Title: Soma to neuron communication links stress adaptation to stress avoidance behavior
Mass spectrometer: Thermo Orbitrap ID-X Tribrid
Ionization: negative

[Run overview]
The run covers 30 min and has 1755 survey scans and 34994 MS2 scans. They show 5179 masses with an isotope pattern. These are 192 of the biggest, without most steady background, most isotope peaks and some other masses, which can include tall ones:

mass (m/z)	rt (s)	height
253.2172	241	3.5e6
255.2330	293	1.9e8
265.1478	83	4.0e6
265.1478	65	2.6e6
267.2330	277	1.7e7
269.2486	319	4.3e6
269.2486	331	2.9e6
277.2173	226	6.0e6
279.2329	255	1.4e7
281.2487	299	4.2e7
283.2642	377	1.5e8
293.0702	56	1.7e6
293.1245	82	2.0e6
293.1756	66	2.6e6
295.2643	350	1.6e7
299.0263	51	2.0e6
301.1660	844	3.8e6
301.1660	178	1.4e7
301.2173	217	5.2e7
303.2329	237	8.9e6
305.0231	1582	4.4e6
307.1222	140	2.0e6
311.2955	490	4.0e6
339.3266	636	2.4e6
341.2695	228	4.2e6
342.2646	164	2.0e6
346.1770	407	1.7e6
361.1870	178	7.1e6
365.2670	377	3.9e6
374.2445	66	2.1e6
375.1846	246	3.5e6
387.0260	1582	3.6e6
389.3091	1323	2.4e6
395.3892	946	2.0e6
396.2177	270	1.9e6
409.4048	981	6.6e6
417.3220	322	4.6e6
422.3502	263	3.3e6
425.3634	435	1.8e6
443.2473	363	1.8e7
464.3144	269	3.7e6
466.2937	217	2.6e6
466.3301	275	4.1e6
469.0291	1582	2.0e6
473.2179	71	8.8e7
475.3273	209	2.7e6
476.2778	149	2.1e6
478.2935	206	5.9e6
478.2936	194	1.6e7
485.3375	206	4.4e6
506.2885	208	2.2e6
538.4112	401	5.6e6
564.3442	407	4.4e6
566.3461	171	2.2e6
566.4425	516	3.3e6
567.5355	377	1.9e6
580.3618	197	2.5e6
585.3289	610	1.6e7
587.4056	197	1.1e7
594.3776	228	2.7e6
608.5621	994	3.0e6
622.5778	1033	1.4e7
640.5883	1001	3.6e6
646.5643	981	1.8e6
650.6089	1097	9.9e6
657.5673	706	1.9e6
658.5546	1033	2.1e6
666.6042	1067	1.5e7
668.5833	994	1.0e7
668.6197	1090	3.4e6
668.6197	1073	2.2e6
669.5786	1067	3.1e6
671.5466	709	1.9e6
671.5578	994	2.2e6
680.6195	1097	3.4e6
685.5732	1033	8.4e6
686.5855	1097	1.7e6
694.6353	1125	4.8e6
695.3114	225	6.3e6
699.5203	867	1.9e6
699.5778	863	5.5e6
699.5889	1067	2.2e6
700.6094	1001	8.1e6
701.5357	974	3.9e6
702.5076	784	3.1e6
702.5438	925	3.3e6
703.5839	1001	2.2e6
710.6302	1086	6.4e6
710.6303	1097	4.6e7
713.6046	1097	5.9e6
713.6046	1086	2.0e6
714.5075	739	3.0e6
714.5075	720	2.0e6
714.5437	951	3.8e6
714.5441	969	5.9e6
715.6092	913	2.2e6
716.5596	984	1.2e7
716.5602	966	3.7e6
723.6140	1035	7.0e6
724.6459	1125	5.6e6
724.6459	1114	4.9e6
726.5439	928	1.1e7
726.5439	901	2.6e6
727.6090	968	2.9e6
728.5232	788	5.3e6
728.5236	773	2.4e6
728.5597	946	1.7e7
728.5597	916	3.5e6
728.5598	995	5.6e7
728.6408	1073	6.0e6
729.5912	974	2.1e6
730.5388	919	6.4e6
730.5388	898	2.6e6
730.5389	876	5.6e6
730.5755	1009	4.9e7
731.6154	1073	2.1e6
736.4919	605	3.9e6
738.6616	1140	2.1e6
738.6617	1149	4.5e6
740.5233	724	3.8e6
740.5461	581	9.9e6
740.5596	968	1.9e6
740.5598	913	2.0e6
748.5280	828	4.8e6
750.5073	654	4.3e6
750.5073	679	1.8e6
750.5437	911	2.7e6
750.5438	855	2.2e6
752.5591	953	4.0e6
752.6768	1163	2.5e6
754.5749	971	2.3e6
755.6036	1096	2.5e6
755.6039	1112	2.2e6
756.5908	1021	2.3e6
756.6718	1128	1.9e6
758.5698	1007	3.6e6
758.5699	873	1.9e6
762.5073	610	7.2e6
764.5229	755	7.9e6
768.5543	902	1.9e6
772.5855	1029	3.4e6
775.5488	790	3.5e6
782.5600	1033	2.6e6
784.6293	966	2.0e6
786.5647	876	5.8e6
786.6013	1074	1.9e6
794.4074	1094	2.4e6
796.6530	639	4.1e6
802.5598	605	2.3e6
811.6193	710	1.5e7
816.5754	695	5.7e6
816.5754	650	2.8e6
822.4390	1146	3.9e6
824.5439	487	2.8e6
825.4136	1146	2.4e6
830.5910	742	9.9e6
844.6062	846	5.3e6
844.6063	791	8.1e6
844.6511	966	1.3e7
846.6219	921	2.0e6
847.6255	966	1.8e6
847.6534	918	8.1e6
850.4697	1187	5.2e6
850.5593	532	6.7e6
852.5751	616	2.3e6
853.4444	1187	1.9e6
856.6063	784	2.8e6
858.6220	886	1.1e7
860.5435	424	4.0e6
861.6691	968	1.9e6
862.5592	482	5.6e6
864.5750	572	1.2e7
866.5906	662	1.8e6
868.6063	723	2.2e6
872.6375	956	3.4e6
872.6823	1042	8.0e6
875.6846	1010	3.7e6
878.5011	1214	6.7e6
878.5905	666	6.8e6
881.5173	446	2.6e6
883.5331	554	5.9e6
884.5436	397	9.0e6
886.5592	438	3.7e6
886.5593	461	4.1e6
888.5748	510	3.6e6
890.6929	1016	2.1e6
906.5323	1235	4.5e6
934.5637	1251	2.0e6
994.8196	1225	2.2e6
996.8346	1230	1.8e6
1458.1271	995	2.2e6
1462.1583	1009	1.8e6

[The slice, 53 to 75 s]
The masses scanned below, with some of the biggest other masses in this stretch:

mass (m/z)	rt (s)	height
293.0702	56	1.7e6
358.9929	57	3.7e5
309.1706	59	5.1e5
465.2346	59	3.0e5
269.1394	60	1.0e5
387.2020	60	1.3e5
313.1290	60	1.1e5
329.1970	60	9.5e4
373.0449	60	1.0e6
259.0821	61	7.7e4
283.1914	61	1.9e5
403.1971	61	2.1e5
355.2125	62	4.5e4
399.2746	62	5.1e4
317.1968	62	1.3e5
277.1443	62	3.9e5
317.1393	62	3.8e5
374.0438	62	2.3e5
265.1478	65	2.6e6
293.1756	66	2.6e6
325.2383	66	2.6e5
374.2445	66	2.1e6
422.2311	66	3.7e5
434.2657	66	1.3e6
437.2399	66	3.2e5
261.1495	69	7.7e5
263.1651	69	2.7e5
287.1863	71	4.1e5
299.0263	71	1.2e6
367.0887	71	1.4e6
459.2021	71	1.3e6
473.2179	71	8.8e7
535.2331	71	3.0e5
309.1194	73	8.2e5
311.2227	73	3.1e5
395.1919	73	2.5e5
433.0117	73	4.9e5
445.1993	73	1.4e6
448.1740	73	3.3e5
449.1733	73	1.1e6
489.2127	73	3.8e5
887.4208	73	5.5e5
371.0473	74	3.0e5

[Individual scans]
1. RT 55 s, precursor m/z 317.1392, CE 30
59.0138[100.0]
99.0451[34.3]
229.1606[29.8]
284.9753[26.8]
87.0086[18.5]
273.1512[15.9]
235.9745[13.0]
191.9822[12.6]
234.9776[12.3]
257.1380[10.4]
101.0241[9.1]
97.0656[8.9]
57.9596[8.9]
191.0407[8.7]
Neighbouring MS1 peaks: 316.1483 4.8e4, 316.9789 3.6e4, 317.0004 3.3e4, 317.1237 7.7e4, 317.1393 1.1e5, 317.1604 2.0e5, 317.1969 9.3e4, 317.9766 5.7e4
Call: Best ion formula, uncertain: C18H21O5-. This scan alone may not settle the call. The spectrum may be mixed.
Assigned peaks: 59.0138 C2H3O2-; 87.0086 C3H3O3-; 97.0656 C6H9O-; 99.0451 C5H7O2-; 101.0241 C4H5O3-; 229.1606 C16H21O- loss of C2O4

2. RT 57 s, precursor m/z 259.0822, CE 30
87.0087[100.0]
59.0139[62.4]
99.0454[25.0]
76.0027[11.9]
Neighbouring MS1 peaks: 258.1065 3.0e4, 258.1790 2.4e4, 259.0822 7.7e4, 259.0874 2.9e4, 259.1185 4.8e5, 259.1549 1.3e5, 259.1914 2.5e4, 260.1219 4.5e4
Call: The ion is C11H15O7-.
Assigned peaks: 59.0139 C2H3O2-; 87.0087 C3H3O3-; 99.0454 C5H7O2-

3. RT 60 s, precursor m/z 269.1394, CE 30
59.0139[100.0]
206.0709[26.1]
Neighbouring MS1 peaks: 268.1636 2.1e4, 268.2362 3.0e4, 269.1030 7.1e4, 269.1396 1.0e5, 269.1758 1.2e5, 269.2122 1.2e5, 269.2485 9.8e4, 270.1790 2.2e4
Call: Best ion formula, uncertain: C14H21O5-. This scan alone may not settle the call. The spectrum may be mixed.
Assigned peaks: 59.0139 C2H3O2-

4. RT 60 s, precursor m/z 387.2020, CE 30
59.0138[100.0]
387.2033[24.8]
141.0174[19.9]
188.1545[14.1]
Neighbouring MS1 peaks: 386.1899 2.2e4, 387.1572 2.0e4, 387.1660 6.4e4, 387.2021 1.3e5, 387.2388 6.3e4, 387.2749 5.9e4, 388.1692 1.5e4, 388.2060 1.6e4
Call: Best ion formula, uncertain: C19H31O8-. The spectrum may be mixed.
Assigned peaks: 59.0138 C2H3O2-; 387.2033 precursor

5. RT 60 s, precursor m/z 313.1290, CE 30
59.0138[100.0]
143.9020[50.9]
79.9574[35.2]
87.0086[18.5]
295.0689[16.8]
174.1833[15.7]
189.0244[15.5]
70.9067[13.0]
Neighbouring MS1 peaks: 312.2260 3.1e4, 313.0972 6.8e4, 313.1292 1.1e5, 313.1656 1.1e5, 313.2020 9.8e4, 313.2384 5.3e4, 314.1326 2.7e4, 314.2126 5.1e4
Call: Best ion formula, uncertain: C15H21O7-. This scan alone may not settle the call. Some main peaks are unassigned, so the spectrum may be mixed. The spectrum may be mixed.

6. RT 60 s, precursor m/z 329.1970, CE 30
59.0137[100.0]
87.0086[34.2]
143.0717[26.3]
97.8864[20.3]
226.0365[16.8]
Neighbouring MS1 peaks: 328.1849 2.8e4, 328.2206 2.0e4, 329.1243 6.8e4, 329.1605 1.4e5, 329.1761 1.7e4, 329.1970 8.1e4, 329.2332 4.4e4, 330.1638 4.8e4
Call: Best ion formula, uncertain: C17H29O6-. The spectrum may be mixed.
Assigned peaks: 59.0137 C2H3O2-; 87.0086 C3H3O3-; 143.0717 C7H11O3-

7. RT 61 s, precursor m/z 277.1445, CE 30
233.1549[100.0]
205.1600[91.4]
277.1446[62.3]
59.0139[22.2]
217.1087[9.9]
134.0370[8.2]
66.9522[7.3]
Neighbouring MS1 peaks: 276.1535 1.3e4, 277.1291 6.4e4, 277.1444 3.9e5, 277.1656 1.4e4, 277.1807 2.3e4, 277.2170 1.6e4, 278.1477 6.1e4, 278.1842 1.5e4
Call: Likely formula C16H22O4 ([M-H]-, ion C16H21O4-).
Assigned peaks: 59.0139 C2H3O2-; 205.1600 C14H21O- loss of C2O3; 233.1549 C15H21O2- loss of CO2; 277.1446 precursor
Chance of each structure for C16H22O4 [M-H]-: CC1(C)CCCC2(C)C3C(=CCC12)C(=O)OC3OC=O, p=0.12; Octyl hydrogen phthalate, CCCCCCCCOC(=O)c1ccccc1C(=O)O, p=0.03; CC1=C(C(=O)C(=O)O)C(C)(C=O)CC2CC(C)(C)CC12, p=0.03; other, p=0.82

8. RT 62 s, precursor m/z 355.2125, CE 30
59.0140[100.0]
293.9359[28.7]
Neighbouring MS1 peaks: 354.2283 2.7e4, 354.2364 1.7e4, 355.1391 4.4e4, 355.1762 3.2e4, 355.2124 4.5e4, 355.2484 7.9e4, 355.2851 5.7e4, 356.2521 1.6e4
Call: Best ion formula, uncertain: C19H31O6-. This scan alone may not settle the call. The spectrum may be mixed.
Assigned peaks: 59.0140 C2H3O2-

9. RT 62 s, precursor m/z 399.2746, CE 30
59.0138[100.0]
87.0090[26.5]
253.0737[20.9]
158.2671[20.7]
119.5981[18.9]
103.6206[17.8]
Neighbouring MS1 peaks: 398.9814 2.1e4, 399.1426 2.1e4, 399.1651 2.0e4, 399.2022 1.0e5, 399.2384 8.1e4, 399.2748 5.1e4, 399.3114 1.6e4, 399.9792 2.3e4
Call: The ion is C22H39O6-. The spectrum may be mixed.
Assigned peaks: 59.0138 C2H3O2-; 87.0090 C3H3O3-

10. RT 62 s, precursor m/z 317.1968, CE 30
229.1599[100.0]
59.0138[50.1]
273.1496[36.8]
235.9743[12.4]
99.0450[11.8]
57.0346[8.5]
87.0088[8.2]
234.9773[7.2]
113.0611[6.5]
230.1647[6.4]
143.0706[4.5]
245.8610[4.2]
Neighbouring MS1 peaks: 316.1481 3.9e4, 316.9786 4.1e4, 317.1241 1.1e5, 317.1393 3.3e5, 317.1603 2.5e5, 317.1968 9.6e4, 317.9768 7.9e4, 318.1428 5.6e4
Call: Best ion formula, uncertain: C16H29O6-. The spectrum may be mixed.

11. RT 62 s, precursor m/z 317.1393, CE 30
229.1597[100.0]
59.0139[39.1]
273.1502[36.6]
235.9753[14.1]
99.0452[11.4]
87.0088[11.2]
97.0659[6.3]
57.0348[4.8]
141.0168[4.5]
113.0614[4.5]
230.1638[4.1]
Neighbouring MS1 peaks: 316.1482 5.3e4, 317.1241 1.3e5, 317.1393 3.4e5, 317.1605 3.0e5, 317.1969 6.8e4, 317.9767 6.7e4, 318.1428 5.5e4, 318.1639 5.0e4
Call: Best ion formula, uncertain: C18H21O5-. The spectrum may be mixed.
Assigned peaks: 57.0348 C3H5O-; 59.0139 C2H3O2-; 87.0088 C3H3O3-; 97.0659 C6H9O-; 99.0452 C5H7O2-; 113.0614 C6H9O2-; 229.1597 C16H21O- loss of C2O4; 273.1502 C17H21O3- loss of CO2

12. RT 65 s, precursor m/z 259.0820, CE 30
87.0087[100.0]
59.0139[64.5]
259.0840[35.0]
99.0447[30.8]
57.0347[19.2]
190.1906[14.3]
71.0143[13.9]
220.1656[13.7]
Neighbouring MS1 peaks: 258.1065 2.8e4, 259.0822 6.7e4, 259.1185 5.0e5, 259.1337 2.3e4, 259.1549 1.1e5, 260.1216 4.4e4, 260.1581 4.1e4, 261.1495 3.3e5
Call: The ion is C11H15O7-.
Assigned peaks: 57.0347 C3H5O-; 59.0139 C2H3O2-; 71.0143 C3H3O2-; 87.0087 C3H3O3-; 99.0447 C5H7O2-; 259.0840 precursor

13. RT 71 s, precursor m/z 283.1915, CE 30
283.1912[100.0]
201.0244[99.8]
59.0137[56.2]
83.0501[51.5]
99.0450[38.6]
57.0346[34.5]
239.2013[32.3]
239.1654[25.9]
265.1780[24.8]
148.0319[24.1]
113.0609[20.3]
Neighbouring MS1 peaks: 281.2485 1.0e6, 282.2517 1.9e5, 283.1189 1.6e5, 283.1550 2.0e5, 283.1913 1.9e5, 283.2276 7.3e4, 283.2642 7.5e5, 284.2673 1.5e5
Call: Best ion formula, uncertain: C16H27O4-. This scan alone may not settle the call. The spectrum may be mixed.
Assigned peaks: 57.0346 C3H5O-; 59.0137 C2H3O2-; 83.0501 C5H7O-; 99.0450 C5H7O2-; 113.0609 C6H9O2-; 239.1654 C14H23O3- loss of C2H4O; 239.2013 C15H27O2- loss of CO2; 283.1912 precursor

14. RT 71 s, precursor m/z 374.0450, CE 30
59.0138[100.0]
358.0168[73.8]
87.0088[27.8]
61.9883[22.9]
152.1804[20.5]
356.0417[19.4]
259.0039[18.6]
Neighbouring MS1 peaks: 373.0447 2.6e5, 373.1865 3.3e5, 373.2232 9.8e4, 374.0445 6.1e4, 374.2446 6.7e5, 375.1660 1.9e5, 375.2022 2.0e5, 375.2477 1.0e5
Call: Unknown. The spectrum may be mixed.

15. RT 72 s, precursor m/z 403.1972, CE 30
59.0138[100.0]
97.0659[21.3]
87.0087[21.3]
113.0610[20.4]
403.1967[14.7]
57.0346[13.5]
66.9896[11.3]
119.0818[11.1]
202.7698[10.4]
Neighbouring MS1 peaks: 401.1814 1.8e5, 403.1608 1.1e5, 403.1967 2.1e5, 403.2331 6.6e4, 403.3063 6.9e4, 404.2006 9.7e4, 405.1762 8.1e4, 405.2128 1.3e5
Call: The ion is C19H31O9-.
Assigned peaks: 57.0346 C3H5O-; 59.0138 C2H3O2-; 87.0087 C3H3O3-; 97.0659 C6H9O-; 113.0610 C6H9O2-; 403.1967 precursor

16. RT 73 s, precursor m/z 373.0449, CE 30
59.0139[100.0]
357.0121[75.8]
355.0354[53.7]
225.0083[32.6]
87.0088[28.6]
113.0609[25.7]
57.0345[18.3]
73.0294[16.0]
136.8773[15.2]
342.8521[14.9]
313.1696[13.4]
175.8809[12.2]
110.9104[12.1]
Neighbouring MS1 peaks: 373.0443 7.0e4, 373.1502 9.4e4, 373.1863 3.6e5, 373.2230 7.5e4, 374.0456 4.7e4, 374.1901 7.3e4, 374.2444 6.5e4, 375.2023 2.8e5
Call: Precursor loses H2O to 355.0354. The spectrum may be mixed.

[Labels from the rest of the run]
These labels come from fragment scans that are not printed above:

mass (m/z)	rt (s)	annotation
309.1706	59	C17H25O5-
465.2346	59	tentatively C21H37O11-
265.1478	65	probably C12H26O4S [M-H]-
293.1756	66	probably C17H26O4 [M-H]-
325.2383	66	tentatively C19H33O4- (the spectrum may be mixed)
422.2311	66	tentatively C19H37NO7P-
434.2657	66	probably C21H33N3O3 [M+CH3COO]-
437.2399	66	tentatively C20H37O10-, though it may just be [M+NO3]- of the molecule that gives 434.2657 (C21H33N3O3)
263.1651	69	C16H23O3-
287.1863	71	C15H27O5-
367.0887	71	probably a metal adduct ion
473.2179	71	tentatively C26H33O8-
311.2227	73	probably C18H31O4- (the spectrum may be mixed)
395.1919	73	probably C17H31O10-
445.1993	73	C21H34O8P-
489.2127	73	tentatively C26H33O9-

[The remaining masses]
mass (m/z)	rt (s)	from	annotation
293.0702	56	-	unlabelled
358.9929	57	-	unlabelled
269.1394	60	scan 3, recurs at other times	tentatively C14H21O5- (the spectrum may be mixed) (perhaps background, or a peak's tail)
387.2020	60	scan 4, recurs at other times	tentatively C19H31O8- (the spectrum may be mixed) (perhaps background, or a peak's tail)
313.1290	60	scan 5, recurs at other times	tentatively C15H21O7- (the spectrum may be mixed) (perhaps background, or a peak's tail)
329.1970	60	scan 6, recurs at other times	tentatively C17H29O6- (the spectrum may be mixed) (perhaps background, or a peak's tail)
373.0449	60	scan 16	unlabelled
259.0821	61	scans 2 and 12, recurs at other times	C11H15O7- (perhaps background, or a peak's tail)
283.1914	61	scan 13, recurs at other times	tentatively C16H27O4- (the spectrum may be mixed) (perhaps background, or a peak's tail)
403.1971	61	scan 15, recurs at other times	C19H31O9- (perhaps background, or a peak's tail)
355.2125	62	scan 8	tentatively C19H31O6- (the spectrum may be mixed)
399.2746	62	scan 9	C22H39O6- (the spectrum may be mixed)
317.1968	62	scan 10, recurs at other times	tentatively C16H29O6- (the spectrum may be mixed) (perhaps background, or a peak's tail)
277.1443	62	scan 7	probably C16H22O4 [M-H]-
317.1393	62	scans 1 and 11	tentatively C18H21O5- (the spectrum may be mixed)
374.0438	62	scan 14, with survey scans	probably an isotope peak of 373.0449
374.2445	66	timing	probably [M-H]- of the molecule that gives 434.2657 (C21H33N3O3)
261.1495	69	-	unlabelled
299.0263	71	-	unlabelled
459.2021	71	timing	probably [M+HCOO]- of the molecule that gives 473.2179 (tentatively C24H30O6)
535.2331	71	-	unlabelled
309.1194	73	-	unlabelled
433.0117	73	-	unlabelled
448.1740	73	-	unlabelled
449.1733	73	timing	probably [M+Cl]- of the molecule that gives 473.2179 (tentatively C24H30O6)
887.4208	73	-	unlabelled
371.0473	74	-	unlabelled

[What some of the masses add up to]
- At 66 s, 2 masses probably come from one molecule, C21H33N3O3: 434.2657 [M+CH3COO]- and 374.2445 [M-H]-.
- At 71 s, 3 masses probably come from one molecule, C24H30O6: 473.2179 [M+CH3COO]-, 459.2021 [M+HCOO]- and 449.1733 [M+Cl]-.